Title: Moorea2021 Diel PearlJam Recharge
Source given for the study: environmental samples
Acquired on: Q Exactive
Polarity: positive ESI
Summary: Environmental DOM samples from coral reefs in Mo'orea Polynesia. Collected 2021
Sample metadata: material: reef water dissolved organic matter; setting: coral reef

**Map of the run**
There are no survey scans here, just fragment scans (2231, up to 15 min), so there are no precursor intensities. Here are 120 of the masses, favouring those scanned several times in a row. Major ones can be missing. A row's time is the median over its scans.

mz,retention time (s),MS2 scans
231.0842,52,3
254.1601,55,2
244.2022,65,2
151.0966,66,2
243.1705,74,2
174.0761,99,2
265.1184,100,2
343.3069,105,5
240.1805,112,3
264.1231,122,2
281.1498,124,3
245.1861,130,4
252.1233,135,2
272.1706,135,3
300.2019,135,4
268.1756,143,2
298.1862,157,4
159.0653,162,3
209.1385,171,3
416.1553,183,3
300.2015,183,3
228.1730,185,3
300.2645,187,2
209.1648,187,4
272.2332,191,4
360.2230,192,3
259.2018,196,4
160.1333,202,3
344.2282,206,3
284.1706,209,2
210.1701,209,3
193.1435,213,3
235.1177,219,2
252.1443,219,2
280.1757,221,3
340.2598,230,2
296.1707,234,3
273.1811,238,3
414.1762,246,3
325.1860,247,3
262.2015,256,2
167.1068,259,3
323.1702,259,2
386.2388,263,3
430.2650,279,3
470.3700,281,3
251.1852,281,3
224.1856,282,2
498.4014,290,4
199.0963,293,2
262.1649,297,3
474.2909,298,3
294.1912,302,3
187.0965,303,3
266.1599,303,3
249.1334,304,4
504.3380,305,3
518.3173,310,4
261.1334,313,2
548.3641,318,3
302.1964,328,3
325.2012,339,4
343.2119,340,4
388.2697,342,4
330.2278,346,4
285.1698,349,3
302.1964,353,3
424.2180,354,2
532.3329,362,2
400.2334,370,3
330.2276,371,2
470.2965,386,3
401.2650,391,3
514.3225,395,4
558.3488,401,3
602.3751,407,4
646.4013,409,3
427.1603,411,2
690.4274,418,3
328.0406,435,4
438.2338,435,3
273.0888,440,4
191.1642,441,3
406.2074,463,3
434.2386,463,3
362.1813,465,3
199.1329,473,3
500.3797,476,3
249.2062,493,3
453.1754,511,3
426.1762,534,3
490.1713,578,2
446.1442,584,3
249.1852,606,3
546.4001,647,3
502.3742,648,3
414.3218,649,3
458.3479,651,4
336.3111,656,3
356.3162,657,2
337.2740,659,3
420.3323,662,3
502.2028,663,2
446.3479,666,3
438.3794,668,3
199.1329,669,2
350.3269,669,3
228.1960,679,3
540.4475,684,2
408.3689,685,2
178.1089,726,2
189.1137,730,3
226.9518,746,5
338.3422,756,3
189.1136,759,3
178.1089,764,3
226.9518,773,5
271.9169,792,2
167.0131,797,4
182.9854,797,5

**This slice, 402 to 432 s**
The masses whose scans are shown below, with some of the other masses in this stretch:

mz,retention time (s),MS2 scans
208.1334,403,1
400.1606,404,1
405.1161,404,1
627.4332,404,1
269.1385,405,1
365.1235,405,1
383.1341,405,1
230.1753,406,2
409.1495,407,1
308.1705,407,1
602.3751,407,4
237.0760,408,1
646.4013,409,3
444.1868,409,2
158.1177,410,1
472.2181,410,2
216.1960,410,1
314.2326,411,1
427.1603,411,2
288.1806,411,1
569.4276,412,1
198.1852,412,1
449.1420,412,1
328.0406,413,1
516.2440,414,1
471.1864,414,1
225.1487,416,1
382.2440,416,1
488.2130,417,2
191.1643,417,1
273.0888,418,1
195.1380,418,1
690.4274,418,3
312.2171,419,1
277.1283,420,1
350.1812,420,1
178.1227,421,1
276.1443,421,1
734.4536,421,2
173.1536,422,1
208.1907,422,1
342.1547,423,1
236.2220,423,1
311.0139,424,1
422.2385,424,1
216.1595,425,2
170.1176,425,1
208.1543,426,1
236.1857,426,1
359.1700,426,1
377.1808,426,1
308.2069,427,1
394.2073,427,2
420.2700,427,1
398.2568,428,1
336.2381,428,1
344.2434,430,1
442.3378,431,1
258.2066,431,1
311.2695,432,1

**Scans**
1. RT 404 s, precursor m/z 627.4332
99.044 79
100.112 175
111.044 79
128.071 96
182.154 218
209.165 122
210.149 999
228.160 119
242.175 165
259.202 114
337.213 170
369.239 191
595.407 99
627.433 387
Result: C32H59N4O8+; most likely C32H58N4O8 as [M+H]+. No structure assigned. (p = 0.99). Likely class: Fatty Acyls.
Assigned peaks:
  627.433 C32H59N4O8+ precursor
  595.407 C31H55N4O7+ (CH4O lost)
  369.239 C19H33N2O5+
  337.213 C18H29N2O4+
  259.202 C13H27N2O3+
  242.175 C13H24NO3+
  228.160 C12H22NO3+
  210.149 C12H20NO2+
  209.165 C12H21N2O+
  182.154 C11H20NO+
  128.071 C6H10NO2+
  111.044 C6H7O2+
  100.112 C6H14N+
  99.044 C5H7O2+

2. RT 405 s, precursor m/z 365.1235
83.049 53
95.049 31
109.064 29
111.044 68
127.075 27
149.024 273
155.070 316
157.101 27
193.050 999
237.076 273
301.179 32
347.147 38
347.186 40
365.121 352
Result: Composition C18H21O8+; not identified further. (p = 0.99).
Assigned peaks:
  365.121 C18H21O8+ precursor
  237.076 C12H13O5+ (C6H8O3 lost)
  193.050 C10H9O4+ (C8H12O4 lost)
  155.070 C8H11O3+
  149.024 C8H5O3+
  111.044 C6H7O2+
  83.049 C5H7O+

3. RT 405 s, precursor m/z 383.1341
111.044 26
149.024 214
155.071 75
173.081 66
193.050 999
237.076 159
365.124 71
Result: Composition C18H23O9+; not identified further. (p = 1.00).
Assigned peaks:
  365.124 C18H21O8+ (H2O lost)
  237.076 C12H13O5+ (C6H10O4 lost)
  193.050 C10H9O4+ (C8H14O5 lost)
  173.081 C8H13O4+
  155.071 C8H11O3+
  149.024 C8H5O3+

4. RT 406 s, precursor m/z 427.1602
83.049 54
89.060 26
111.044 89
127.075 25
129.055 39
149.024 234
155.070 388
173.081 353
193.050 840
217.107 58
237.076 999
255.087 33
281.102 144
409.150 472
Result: C20H27O10+; most likely C20H26O10 as [M+H]+. No structure assigned. (p = 0.88).
Assigned peaks:
  409.150 C20H25O9+ (H2O lost)
  281.102 C14H17O6+ (C6H10O4 lost)
  237.076 C12H13O5+ (C8H14O5 lost)
  217.107 C10H17O5+
  193.050 C10H9O4+
  173.081 C8H13O4+
  155.070 C8H11O3+
  149.024 C8H5O3+
  111.044 C6H7O2+
  83.049 C5H7O+

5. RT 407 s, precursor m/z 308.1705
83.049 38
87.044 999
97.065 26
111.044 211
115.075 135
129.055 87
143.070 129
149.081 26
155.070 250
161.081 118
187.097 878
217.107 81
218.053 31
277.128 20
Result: C13H26NO7+; most likely C13H22O7 as [M+NH4]+. No structure assigned. (p = 0.99).
Assigned peaks:
  217.107 C10H17O5+ (C3H9NO2 lost)
  187.097 C9H15O4+ (C4H11NO3 lost)
  161.081 C7H13O4+ (C6H13NO3 lost)
  155.070 C8H11O3+
  143.070 C7H11O3+ (C6H15NO4 lost)
  129.055 C6H9O3+ (C7H17NO4 lost)
  115.075 C6H11O2+ (C7H15NO5 lost)
  111.044 C6H7O2+
  87.044 C4H7O2+
Structure candidates for C13H22O7 [M+NH4]+, most likely first:
  COC(=O)CCCCC(=O)OCCOCCOC(C)=O (in silico), p=11%
  other, p=89%

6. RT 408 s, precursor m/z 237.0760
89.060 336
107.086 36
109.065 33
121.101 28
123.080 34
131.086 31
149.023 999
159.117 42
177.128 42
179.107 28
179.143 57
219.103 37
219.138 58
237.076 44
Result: Composition C12H13O5+; not identified further. (p = 1.00).
Assigned peaks:
  237.076 C12H13O5+ precursor
  149.023 C8H5O3+ (C4H8O2 lost)
  89.060 C4H9O2+ (C8H4O3 lost)

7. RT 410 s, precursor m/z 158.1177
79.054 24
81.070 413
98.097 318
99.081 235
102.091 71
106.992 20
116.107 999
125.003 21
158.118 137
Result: C8H16NO2+; most likely C8H15NO2 as [M+H]+. No structure assigned. (p = 0.86).
Assigned peaks:
  158.118 C8H16NO2+ precursor
  116.107 C6H14NO+ (C2H2O lost)
  102.091 C5H12NO+ (C3H4O lost)
  99.081 C6H11O+ (C2H5NO lost)
  98.097 C6H12N+ (C2H4O2 lost)
  81.070 C6H9+ (C2H7NO2 lost)
Structure candidates for C8H15NO2 [M+H]+, most likely first:
  N-(6-oxohexyl)acetamide, CC(=O)NCCCCCC=O, p=34%
  N-(5-oxohexyl)acetamide, CC(=O)CCCCNC(C)=O, p=6%
  other, p=60%

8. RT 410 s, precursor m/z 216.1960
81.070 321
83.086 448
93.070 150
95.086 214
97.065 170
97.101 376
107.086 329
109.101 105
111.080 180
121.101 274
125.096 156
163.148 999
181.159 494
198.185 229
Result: Composition C12H26NO2+; not identified further. (p = 1.00).
Assigned peaks:
  198.185 C12H24NO+ (H2O lost)
  181.159 C12H21O+ (H2O + NH3 lost)
  163.148 C12H19+ (2 H2O + NH3 lost)
  121.101 C9H13+
  111.080 C7H11O+
  109.101 C8H13+
  107.086 C8H11+
  97.101 C7H13+ (C5H13NO2 lost)
  97.065 C6H9O+
  95.086 C7H11+
  93.070 C7H9+
  83.086 C6H11+ (C6H15NO2 lost)
  81.070 C6H9+

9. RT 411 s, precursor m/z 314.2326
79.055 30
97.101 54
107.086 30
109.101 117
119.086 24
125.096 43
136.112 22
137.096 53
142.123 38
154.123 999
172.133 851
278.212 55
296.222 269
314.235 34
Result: Composition C17H32NO4+; not identified further. (p = 0.99).
Assigned peaks:
  314.235 C17H32NO4+ precursor
  296.222 C17H30NO3+ (H2O lost)
  278.212 C17H28NO2+ (2 H2O lost)
  172.133 C9H18NO2+ (C8H14O2 lost)
  154.123 C9H16NO+ (C8H16O3 lost)
  137.096 C9H13O+ (C8H19NO3 lost)
  125.096 C8H13O+ (C9H19NO3 lost)
  109.101 C8H13+
  97.101 C7H13+

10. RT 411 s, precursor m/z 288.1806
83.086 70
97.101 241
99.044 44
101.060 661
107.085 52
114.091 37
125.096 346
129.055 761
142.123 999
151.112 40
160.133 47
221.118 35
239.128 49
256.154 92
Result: Composition C14H26NO5+; not identified further. (p = 1.00).
Assigned peaks:
  256.154 C13H22NO4+ (CH4O lost)
  239.128 C13H19O4+
  160.133 C8H18NO2+ (C6H8O3 lost)
  129.055 C6H9O3+ (C8H17NO2 lost)
  125.096 C8H13O+ (C6H13NO4 lost)
  107.085 C8H11+ (C6H15NO5 lost)
  101.060 C5H9O2+ (C9H17NO3 lost)
  99.044 C5H7O2+ (C9H19NO3 lost)
  97.101 C7H13+ (C7H13NO5 lost)
  83.086 C6H11+

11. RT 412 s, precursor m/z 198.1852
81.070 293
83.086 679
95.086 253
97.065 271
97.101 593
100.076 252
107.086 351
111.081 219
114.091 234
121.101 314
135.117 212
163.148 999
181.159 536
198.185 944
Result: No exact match. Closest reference: 3-hydroxylauric acid, CCCCCCCCCC(O)CC(=O)O ([M+H-H2O]+ 199.1693), shifted by -0.9840 (+HN -O). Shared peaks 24, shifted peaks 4. That gives C12H24NO+. Most simply O replaced by NH (such as acid to amide), position undetermined.
Assigned peaks:
  198.185 C12H24NO+ precursor
  181.159 C12H21O+ (NH3 lost)
  163.148 C12H19+ (H2O + NH3 lost)
  135.117 C10H15+
  121.101 C9H13+
  114.091 C6H12NO+ (C6H12 lost)
  111.081 C7H11O+ (C5H13N lost)
  107.086 C8H11+
  100.076 C5H10NO+ (C7H14 lost)
  97.101 C7H13+ (C5H11NO lost)
  97.065 C6H9O+ (C6H15N lost)
  95.086 C7H11+ (C5H13NO lost)
  83.086 C6H11+ (C6H13NO lost)
  81.070 C6H9+ (C6H15NO lost)

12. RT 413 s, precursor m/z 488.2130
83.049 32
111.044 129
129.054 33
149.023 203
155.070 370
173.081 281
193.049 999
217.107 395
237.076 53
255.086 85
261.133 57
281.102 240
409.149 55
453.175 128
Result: C22H34NO11+; most likely C22H30O11 as [M+NH4]+. No structure assigned. (p = 0.75).
Assigned peaks:
  453.175 C22H29O10+ (H2O + NH3 lost)
  409.149 C20H25O9+
  281.102 C14H17O6+
  261.133 C12H21O6+
  255.086 C12H15O6+
  237.076 C12H13O5+
  217.107 C10H17O5+
  193.049 C10H9O4+
  173.081 C8H13O4+
  155.070 C8H11O3+
  149.023 C8H5O3+
  111.044 C6H7O2+

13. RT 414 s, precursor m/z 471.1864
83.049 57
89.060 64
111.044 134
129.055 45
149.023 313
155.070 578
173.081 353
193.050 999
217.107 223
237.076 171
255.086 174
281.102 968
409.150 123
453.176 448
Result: Comes out with scan 12, and the two masses fit one molecule, C22H30O11, as [M+NH4]+ there and [M+H]+ here. So this ion is probably C22H31O11+.
Assigned peaks:
  453.176 C22H29O10+ (H2O lost)
  409.150 C20H25O9+ (C2H6O2 lost)
  281.102 C14H17O6+ (C8H14O5 lost)
  255.086 C12H15O6+
  237.076 C12H13O5+
  217.107 C10H17O5+
  193.050 C10H9O4+
  173.081 C8H13O4+
  155.070 C8H11O3+
  149.023 C8H5O3+
  129.055 C6H9O3+
  111.044 C6H7O2+
  89.060 C4H9O2+
  83.049 C5H7O+

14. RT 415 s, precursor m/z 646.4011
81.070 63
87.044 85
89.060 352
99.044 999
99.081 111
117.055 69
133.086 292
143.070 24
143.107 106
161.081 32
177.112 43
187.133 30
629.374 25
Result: C29H60NO14+; most likely C29H56O14 as [M+NH4]+. No structure assigned. (p = 0.99). Likely class: Carboxylic acids and derivatives.
Assigned peaks:
  177.112 C8H17O4+
  143.107 C8H15O2+
  133.086 C6H13O3+
  117.055 C5H9O3+
  99.081 C6H11O+
  99.044 C5H7O2+
  89.060 C4H9O2+
  87.044 C4H7O2+
  81.070 C6H9+
Structure candidates for C29H56O14 [M+NH4]+, most likely first:
  C#CCOCCOCCOCCOCCOCCOCCOCCOCCOCCOCCOCCOCCOCCO, p=21%
  other, p=79%

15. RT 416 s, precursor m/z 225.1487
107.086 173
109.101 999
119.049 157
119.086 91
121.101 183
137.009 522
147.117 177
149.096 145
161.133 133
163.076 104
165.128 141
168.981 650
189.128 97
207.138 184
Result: C13H21O3+; most likely C13H20O3 as [M+H]+. No structure assigned. (p = 0.90).
Assigned peaks:
  207.138 C13H19O2+ (H2O lost)
  189.128 C13H17O+ (2 H2O lost)
  165.128 C11H17O+ (C2H4O2 lost)
  163.076 C10H11O2+
  161.133 C12H17+ (CH2O2 + H2O lost)
  149.096 C10H13O+ (C3H8O2 lost)
  147.117 C11H15+ (C2H6O3 lost)
  121.101 C9H13+ (C4H8O3 lost)
  119.086 C9H11+ (C4H10O3 lost)
  119.049 C8H7O+
  109.101 C8H13+ (C5H8O3 lost)
  107.086 C8H11+ (C5H10O3 lost)

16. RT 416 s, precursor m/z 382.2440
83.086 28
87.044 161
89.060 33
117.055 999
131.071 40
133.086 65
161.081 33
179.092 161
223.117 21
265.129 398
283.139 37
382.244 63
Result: C17H36NO8+; most likely C17H32O8 as [M+NH4]+. No structure assigned. (p = 0.98). Likely class: Carboxylic acids and derivatives.
Assigned peaks:
  382.244 C17H36NO8+ precursor
  265.129 C11H21O7+ (C6H15NO lost)
  179.092 C7H15O5+
  133.086 C6H13O3+
  131.071 C6H11O3+
  117.055 C5H9O3+
  87.044 C4H7O2+

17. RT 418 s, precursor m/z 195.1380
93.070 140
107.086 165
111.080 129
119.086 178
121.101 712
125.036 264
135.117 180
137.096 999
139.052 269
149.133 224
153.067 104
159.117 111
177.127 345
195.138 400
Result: Composition C12H19O2+; not identified further. (p = 1.00).
Assigned peaks:
  195.138 C12H19O2+ precursor
  177.127 C12H17O+ (H2O lost)
  159.117 C12H15+ (2 H2O lost)
  149.133 C11H17+ (CH2O2 lost)
  137.096 C9H13O+ (C3H6O lost)
  135.117 C10H15+ (C2H4O2 lost)
  121.101 C9H13+ (C3H6O2 lost)
  119.086 C9H11+ (C3H8O2 lost)
  111.080 C7H11O+ (C5H8O lost)
  107.086 C8H11+ (C4H8O2 lost)
  93.070 C7H9+ (C5H10O2 lost)

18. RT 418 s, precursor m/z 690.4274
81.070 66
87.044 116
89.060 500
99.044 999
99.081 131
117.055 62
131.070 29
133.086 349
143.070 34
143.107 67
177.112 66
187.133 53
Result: C31H64NO15+; most likely C31H60O15 as [M+NH4]+. No structure assigned. (p = 0.99). Likely class: Organooxygen compounds.
Assigned peaks:
  187.133 C10H19O3+
  177.112 C8H17O4+
  143.107 C8H15O2+
  133.086 C6H13O3+
  117.055 C5H9O3+
  99.081 C6H11O+
  99.044 C5H7O2+
  89.060 C4H9O2+
  87.044 C4H7O2+
  81.070 C6H9+
Structure candidates for C31H60O15 [M+NH4]+, most likely first:
  C#CCOCCOCCOCCOCCOCCOCCOCCOCCOCCOCCOCCOCCOCCOCCO, p=19%
  C=CC(=O)OCCOCCOCCOCCOCCOCCOCCOCCOCCOCCOCCOCCOCCOCC, p=6%
  other, p=75%

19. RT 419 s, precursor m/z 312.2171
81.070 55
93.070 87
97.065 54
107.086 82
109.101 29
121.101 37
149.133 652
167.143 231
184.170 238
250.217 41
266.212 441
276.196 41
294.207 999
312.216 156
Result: Composition C17H30NO4+; not identified further. (p = 1.00).
Assigned peaks:
  312.216 C17H30NO4+ precursor
  294.207 C17H28NO3+ (H2O lost)
  276.196 C17H26NO2+ (2 H2O lost)
  266.212 C16H28NO2+ (CH2O2 lost)
  250.217 C16H28NO+ (CH2O3 lost)
  184.170 C11H22NO+ (C6H8O3 lost)
  167.143 C11H19O+ (C6H11NO3 lost)
  149.133 C11H17+ (C6H13NO4 lost)
  107.086 C8H11+
  97.065 C6H9O+
  93.070 C7H9+
  81.070 C6H9+

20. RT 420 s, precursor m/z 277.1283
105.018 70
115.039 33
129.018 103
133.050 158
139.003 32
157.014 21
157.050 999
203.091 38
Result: Putatively Triethyl citrate (C12H20O7, [M+H]+): CCOC(=O)CC(O)(CC(=O)OCC)C(=O)OCC. Belongs to Organic acids and derivatives / Carboxylic acids and derivatives.
Assigned peaks:
  203.091 C9H15O5+ (C3H6O2 lost)
  157.050 C7H9O4+ (C5H12O3 lost)
  133.050 C5H9O4+ (C7H12O3 lost)
  129.018 C5H5O4+ (C7H16O3 lost)
  115.039 C5H7O3+ (C7H14O4 lost)
  105.018 C3H5O4+ (C9H16O3 lost)

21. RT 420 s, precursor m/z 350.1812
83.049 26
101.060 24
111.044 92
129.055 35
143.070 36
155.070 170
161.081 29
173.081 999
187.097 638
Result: C15H28NO8+; most likely C15H24O8 as [M+NH4]+. No structure assigned. (p = 0.99). Likely class: Carboxylic acids and derivatives.
Assigned peaks:
  187.097 C9H15O4+ (C6H13NO4 lost)
  173.081 C8H13O4+ (C7H15NO4 lost)
  155.070 C8H11O3+ (C7H17NO5 lost)
  111.044 C6H7O2+

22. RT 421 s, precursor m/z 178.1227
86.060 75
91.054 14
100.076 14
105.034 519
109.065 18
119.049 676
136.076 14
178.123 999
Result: C11H16NO+; most likely C11H15NO as [M+H]+. No structure assigned. (p = 1.00). Likely class: Benzene and substituted derivatives.
Assigned peaks:
  178.123 C11H16NO+ precursor
  119.049 C8H7O+ (C3H9N lost)
  105.034 C7H5O+ (C4H11N lost)
  86.060 C4H8NO+ (C7H8 lost)

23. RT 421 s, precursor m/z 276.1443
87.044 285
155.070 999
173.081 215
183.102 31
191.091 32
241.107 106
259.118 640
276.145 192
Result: Composition C12H22NO6+; not identified further. (p = 1.00).
Assigned peaks:
  276.145 C12H22NO6+ precursor
  259.118 C12H19O6+ (NH3 lost)
  241.107 C12H17O5+ (H2O + NH3 lost)
  173.081 C8H13O4+ (C4H9NO2 lost)
  155.070 C8H11O3+ (C4H11NO3 lost)
  87.044 C4H7O2+ (C8H15NO4 lost)

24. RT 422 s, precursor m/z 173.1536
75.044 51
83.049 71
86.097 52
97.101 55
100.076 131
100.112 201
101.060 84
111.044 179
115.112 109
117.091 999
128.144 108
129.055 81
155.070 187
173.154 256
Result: C10H21O2+; most likely C10H20O2 as [M+H]+. No structure assigned. (p = 0.94).
Assigned peaks:
  173.154 C10H21O2+ precursor
  117.091 C6H13O2+ (C4H8 lost)
  115.112 C7H15O+ (C3H6O lost)
  101.060 C5H9O2+ (C5H12 lost)
  97.101 C7H13+ (C3H8O2 lost)
  83.049 C5H7O+
  75.044 C3H7O2+ (C7H14 lost)

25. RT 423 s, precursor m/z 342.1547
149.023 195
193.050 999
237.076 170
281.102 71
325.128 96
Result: C16H24NO7+; most likely C16H20O7 as [M+NH4]+. No structure assigned. (p = 0.99).
Assigned peaks:
  325.128 C16H21O7+ (NH3 lost)
  281.102 C14H17O6+ (C2H7NO lost)
  237.076 C12H13O5+ (C4H11NO2 lost)
  193.050 C10H9O4+ (C6H15NO3 lost)
  149.023 C8H5O3+ (C8H19NO4 lost)
Structure candidates for C16H20O7 [M+NH4]+, most likely first:
  O=C1OCCOCCOCCOCCOC(=O)c2cccc1c2, p=27%
  O=C1OCCOCCOCCOCCOC(=O)c2ccccc21, p=8%
  O=C1OCCOCCOCCOCCOC(=O)c2ccc1cc2, p=4%
  other, p=61%

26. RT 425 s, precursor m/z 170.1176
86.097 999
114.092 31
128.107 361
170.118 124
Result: Composition C9H16NO2+; not identified further. May be an in-source fragment. (p = 0.99).
Assigned peaks:
  170.118 C9H16NO2+ precursor
  128.107 C7H14NO+ (C2H2O lost)
  86.097 C5H12N+ (C4H4O2 lost)

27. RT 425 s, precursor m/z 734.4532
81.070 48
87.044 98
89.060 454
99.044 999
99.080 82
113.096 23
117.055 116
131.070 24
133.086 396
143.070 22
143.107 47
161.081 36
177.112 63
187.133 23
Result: C33H68NO16+; most likely C33H64O16 as [M+NH4]+. No structure assigned. (p = 0.97).
Assigned peaks:
  177.112 C8H17O4+
  143.107 C8H15O2+
  133.086 C6H13O3+
  117.055 C5H9O3+
  99.080 C6H11O+
  99.044 C5H7O2+
  89.060 C4H9O2+
  87.044 C4H7O2+
  81.070 C6H9+

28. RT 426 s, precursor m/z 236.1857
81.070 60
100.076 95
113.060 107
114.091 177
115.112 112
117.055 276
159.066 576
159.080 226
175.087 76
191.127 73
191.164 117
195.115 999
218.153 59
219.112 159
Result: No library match. Formula: undetermined. Precursor loses CH3NO to 191.164. Small ions: 115.112 C7H15O+.

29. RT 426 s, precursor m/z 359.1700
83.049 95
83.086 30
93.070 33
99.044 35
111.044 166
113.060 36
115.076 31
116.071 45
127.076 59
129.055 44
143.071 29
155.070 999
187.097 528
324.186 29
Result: Best ion formula, uncertain: C17H27O8+. (p = 0.86).
Assigned peaks:
  187.097 C9H15O4+ (C8H12O4 lost)
  155.070 C8H11O3+
  129.055 C6H9O3+
  127.076 C7H11O2+
  111.044 C6H7O2+
  83.049 C5H7O+

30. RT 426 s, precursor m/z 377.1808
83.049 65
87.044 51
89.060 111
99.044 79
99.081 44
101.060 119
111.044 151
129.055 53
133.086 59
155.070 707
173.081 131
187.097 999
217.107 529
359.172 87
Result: Composition C17H29O9+; not identified further. (p = 0.99). Likely class: Carboxylic acids and derivatives.
Assigned peaks:
  217.107 C10H17O5+ (C7H12O4 lost)
  187.097 C9H15O4+ (C8H14O5 lost)
  173.081 C8H13O4+
  155.070 C8H11O3+
  133.086 C6H13O3+
  129.055 C6H9O3+
  111.044 C6H7O2+
  101.060 C5H9O2+
  99.081 C6H11O+
  99.044 C5H7O2+
  89.060 C4H9O2+
  87.044 C4H7O2+
  83.049 C5H7O+

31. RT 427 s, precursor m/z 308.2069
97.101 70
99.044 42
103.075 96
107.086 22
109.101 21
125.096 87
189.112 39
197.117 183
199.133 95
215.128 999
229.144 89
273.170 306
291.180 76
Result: C14H30NO6+; most likely C14H26O6 as [M+NH4]+. No structure assigned. (p = 1.00). Likely class: Hydroxy acids and derivatives.
Assigned peaks:
  291.180 C14H27O6+ (NH3 lost)
  273.170 C14H25O5+ (H2O + NH3 lost)
  229.144 C12H21O4+
  215.128 C11H19O4+
  199.133 C11H19O3+
  197.117 C11H17O3+
  125.096 C8H13O+
  103.075 C5H11O2+
  99.044 C5H7O2+
  97.101 C7H13+
Structure candidates for C14H26O6 [M+NH4]+, most likely first:
  COCCOCCOC(=O)CCCCCCCC(=O)O (in silico), p=13%
  other, p=87%

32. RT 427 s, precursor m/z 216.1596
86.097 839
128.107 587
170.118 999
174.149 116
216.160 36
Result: [M+H]+ of C11H21NO3: Ethyl 3-(N-butylacetamido)propionate, CCCCN(CCC(=O)OCC)C(C)=O. (p = 0.96). Likely class: Carboxylic acids and derivatives.
Assigned peaks:
  216.160 C11H22NO3+ precursor
  174.149 C9H20NO2+ (C2H2O lost)
  170.118 C9H16NO2+ (C2H6O lost)
  128.107 C7H14NO+ from *CN(CCCC)C(C)=O
  86.097 C5H12N+ (C6H10O3 lost)
Structure candidates for C11H21NO3 [M+H]+, most likely first:
  Ethyl 3-(N-butylacetamido)propionate, CCCCN(CCC(=O)OCC)C(C)=O, p=96%
  other, p=4%

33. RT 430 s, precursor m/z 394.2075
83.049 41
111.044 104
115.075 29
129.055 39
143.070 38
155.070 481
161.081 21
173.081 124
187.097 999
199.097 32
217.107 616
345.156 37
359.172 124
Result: C17H32NO9+; most likely C17H28O9 as [M+NH4]+. No structure assigned. (p = 1.00). Likely class: Carboxylic acids and derivatives.
Assigned peaks:
  217.107 C10H17O5+ (C7H15NO4 lost)
  187.097 C9H15O4+
  173.081 C8H13O4+
  155.070 C8H11O3+
  111.044 C6H7O2+
  83.049 C5H7O+
Structure candidates for C17H28O9 [M+NH4]+, most likely first:
  COC(=O)CCCCC(=O)OCCOCCOC(=O)CCCCC(=O)O (in silico), p=14%
  other, p=86%

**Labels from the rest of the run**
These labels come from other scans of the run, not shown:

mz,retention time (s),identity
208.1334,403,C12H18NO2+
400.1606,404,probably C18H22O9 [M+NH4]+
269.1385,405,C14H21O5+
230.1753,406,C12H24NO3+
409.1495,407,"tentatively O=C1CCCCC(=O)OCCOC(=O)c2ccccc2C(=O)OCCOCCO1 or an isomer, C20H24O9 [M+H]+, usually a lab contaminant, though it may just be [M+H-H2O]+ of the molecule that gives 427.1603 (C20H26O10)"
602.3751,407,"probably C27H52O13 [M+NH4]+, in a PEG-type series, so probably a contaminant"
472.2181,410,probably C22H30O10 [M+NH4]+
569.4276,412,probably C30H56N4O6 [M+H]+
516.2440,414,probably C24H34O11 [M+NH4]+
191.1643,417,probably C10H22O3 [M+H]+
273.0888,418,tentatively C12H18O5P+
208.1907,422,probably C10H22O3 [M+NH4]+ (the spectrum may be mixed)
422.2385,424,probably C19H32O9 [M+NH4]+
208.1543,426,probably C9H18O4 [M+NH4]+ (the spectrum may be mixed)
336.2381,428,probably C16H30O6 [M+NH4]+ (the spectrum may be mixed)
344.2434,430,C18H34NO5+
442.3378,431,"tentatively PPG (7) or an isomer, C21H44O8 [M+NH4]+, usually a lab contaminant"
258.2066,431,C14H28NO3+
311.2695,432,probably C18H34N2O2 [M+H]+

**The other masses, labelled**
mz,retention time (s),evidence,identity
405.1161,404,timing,probably [M+Na]+ of the molecule that gives 400.1606 (C18H22O9)
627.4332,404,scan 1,probably C32H58N4O8 [M+H]+
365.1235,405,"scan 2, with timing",probably [M+H-H2O]+ of the molecule that gives 400.1606 (C18H22O9)
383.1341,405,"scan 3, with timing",probably [M+H]+ of the molecule that gives 400.1606 (C18H22O9)
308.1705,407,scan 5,probably C13H22O7 [M+NH4]+
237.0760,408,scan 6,C12H13O5+
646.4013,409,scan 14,"probably C29H56O14 [M+NH4]+, in a PEG-type series, so probably a contaminant"
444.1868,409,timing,probably [M+NH4]+ of the molecule that gives 427.1603 (C20H26O10)
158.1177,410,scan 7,probably C8H15NO2 [M+H]+
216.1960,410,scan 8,C12H26NO2+
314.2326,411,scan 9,C17H32NO4+
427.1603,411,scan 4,probably C20H26O10 [M+H]+
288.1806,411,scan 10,C14H26NO5+
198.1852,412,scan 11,C12H24NO+
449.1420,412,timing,probably [M+Na]+ of the molecule that gives 427.1603 (C20H26O10)
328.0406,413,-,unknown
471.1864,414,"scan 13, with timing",probably [M+H]+ of the molecule that gives 488.2130 (C22H30O11)
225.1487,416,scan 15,probably C13H20O3 [M+H]+
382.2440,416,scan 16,probably C17H32O8 [M+NH4]+
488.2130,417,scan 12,probably C22H30O11 [M+NH4]+
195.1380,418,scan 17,C12H19O2+
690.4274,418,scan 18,"probably C31H60O15 [M+NH4]+, in a PEG-type series, so probably a contaminant"
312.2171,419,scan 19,C17H30NO4+
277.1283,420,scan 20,"putatively Triethyl citrate, C12H20O7 [M+H]+, usually a lab contaminant"
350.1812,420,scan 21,probably C15H24O8 [M+NH4]+
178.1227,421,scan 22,probably C11H15NO [M+H]+
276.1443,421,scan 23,C12H22NO6+
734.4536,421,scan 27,"probably C33H64O16 [M+NH4]+, in a PEG-type series, so probably a contaminant"
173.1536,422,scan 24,probably C10H20O2 [M+H]+
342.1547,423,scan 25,probably C16H20O7 [M+NH4]+
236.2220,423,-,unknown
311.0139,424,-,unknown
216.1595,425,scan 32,"Ethyl 3-(N-butylacetamido)propionate, C11H21NO3 [M+H]+"
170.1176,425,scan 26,C9H16NO2+
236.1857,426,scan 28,unknown
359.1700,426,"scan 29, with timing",probably [M+H-H2O]+ of the molecule that gives 394.2073 (C17H28O9)
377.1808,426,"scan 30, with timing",probably [M+H]+ of the molecule that gives 394.2073 (C17H28O9)
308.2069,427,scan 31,probably C14H26O6 [M+NH4]+
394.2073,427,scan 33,probably C17H28O9 [M+NH4]+
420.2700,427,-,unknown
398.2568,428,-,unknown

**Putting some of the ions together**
- At 404 s, 4 masses probably come from one molecule, C18H22O9: 400.1606 [M+NH4]+, 383.1341 [M+H]+, 405.1161 [M+Na]+ and 365.1235 [M+H-H2O]+.
- At 411 s, 3 masses probably come from one molecule, C20H26O10: 427.1603 [M+H]+, 449.1420 [M+Na]+ and 444.1868 [M+NH4]+.
- At 417 s, 2 masses probably come from one molecule, C22H30O11: 488.2130 [M+NH4]+ and 471.1864 [M+H]+.
- At 427 s, 3 masses probably come from one molecule, C17H28O9: 394.2073 [M+NH4]+, 377.1808 [M+H]+ and 359.1700 [M+H-H2O]+.